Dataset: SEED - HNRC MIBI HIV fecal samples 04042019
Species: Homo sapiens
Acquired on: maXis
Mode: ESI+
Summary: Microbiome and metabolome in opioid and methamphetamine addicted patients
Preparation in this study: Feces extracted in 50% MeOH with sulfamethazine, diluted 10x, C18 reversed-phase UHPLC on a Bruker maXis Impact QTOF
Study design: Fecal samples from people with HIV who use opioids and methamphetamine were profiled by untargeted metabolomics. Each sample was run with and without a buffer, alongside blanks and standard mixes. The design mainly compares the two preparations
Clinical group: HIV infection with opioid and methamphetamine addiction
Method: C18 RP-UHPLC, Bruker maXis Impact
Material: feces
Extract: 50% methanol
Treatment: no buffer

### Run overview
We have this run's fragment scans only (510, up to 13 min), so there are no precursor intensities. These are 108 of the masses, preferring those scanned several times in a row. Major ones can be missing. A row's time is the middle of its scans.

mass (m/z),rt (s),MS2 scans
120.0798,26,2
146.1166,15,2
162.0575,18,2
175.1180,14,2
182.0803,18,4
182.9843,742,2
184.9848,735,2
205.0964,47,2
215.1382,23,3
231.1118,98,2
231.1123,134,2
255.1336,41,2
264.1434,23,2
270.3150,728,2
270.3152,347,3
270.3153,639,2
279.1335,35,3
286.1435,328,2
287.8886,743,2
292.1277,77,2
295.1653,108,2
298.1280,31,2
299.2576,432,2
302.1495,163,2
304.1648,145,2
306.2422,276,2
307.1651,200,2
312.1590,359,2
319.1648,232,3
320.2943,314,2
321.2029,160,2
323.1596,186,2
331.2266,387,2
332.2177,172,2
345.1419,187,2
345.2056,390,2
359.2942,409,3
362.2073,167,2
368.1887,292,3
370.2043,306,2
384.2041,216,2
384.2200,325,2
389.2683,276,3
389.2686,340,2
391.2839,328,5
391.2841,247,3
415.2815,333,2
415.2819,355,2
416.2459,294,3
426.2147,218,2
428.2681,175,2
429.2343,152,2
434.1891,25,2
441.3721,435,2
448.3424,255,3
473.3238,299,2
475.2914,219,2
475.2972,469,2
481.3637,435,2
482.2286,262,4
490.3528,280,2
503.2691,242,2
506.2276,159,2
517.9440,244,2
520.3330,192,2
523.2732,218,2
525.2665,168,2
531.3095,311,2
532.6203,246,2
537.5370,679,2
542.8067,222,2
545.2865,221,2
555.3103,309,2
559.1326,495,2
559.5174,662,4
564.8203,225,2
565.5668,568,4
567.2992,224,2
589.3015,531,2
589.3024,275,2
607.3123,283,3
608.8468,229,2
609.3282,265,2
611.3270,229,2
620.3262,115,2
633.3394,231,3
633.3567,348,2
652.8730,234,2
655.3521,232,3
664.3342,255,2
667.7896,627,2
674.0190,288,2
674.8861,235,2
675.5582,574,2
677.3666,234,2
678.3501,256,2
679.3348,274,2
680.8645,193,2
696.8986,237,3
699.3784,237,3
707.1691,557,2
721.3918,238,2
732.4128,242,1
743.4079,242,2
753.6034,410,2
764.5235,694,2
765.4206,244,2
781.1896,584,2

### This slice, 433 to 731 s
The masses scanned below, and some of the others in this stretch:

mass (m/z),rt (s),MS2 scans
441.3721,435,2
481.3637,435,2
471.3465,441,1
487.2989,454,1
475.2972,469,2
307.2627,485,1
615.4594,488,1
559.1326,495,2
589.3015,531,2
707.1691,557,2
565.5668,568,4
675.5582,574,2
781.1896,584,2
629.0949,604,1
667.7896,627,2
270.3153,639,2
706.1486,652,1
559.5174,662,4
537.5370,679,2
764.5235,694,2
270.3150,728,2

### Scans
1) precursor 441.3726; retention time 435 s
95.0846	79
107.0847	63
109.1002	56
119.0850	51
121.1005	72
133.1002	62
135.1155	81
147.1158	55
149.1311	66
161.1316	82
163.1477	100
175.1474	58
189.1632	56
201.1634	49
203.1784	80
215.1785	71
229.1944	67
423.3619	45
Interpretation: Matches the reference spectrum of Soyaspongenol C. Formula C30H48O2, ion [M+H]+, structure CC1(C)C=CC2(C)CCC3(C)C(=CCC4C5(C)CCC(O)C(C)(CO)C5CCC43C)C2C1. Class: Prenol lipids.
Peak formulas, by exact mass: m/z 229.1944 C17H25+; m/z 215.1785 C16H23+; m/z 203.1784 C15H23+; m/z 201.1634 C15H21+; m/z 189.1632 C14H21+; m/z 175.1474 C13H19+; m/z 163.1477 C12H19+; m/z 161.1316 C12H17+; m/z 149.1311 C11H17+; m/z 147.1158 C11H15+; m/z 135.1155 C10H15+; m/z 133.1002 C10H13+; m/z 121.1005 C9H13+; m/z 119.0850 C9H11+; m/z 109.1002 C8H13+; m/z 107.0847 C8H11+; m/z 95.0846 C7H11+

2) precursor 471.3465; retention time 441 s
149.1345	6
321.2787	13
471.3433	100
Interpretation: The ion is C30H47O4+. This scan alone may not settle the call.

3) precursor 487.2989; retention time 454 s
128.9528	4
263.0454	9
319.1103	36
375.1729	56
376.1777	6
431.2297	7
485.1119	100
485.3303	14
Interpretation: Tentative composition C29H44O4P+. This scan alone may not settle the call.

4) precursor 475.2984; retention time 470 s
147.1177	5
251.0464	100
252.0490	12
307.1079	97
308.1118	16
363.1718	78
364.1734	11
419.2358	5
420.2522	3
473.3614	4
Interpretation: Likely formula C28H43O4P ([M+H]+, ion C28H44O4P+). Likely class: Organic phosphoric acids and derivatives.
Peak formulas, by exact mass: m/z 307.1079 C16H20O4P+

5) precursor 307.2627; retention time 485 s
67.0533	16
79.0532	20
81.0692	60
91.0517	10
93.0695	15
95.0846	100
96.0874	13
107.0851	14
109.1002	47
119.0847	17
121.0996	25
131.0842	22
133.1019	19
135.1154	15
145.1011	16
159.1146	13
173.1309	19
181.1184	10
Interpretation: Likely formula C20H34O2 ([M+H]+, ion C20H35O2+). Likely class: Fatty Acyls.
Peak formulas, by exact mass: m/z 145.1011 C11H13+; m/z 135.1154 C10H15+; m/z 131.0842 C10H11+; m/z 121.0996 C9H13+; m/z 119.0847 C9H11+; m/z 109.1002 C8H13+; m/z 107.0851 C8H11+; m/z 95.0846 C7H11+; m/z 93.0695 C7H9+; m/z 81.0692 C6H9+; m/z 79.0532 C6H7+; m/z 67.0533 C5H7+

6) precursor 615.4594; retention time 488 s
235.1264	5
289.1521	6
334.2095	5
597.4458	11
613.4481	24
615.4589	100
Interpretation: Tentative composition C36H64NaO6+.

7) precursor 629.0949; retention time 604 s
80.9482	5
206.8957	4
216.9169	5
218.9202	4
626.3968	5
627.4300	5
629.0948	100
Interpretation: Reads as inorganic or metal-containing ion.

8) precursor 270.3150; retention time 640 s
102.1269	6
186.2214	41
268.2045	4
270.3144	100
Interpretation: The ion is C18H40N+. Likely class: Organonitrogen compounds.
Peak formulas, by exact mass: m/z 270.3144 C18H40N+ (precursor); m/z 186.2214 C12H28N+; m/z 102.1269 C6H16N+

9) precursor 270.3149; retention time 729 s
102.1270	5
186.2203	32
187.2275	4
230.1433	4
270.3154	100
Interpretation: The ion is C18H40N+. Likely class: Organonitrogen compounds.
Peak formulas, by exact mass: m/z 270.3154 C18H40N+ (precursor); m/z 186.2203 C12H28N+; m/z 102.1270 C6H16N+

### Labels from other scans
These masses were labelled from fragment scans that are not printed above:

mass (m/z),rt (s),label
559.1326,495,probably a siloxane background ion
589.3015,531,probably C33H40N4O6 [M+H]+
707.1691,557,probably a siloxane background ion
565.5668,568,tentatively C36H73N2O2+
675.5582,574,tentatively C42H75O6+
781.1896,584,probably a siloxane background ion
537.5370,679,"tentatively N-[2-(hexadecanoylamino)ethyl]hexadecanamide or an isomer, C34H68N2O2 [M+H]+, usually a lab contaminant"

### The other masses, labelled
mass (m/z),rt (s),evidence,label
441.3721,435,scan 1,"putatively Soyaspongenol C, C30H48O2 [M+H]+"
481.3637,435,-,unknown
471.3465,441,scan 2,probably C30H47O4+
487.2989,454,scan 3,tentatively C29H44O4P+
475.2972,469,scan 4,probably C28H43O4P [M+H]+
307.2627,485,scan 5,probably C20H34O2 [M+H]+
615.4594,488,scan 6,tentatively C36H64NaO6+
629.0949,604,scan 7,probably an inorganic or metal-containing ion
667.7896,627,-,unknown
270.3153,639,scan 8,C18H40N+
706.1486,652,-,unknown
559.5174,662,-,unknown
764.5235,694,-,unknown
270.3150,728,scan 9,C18H40N+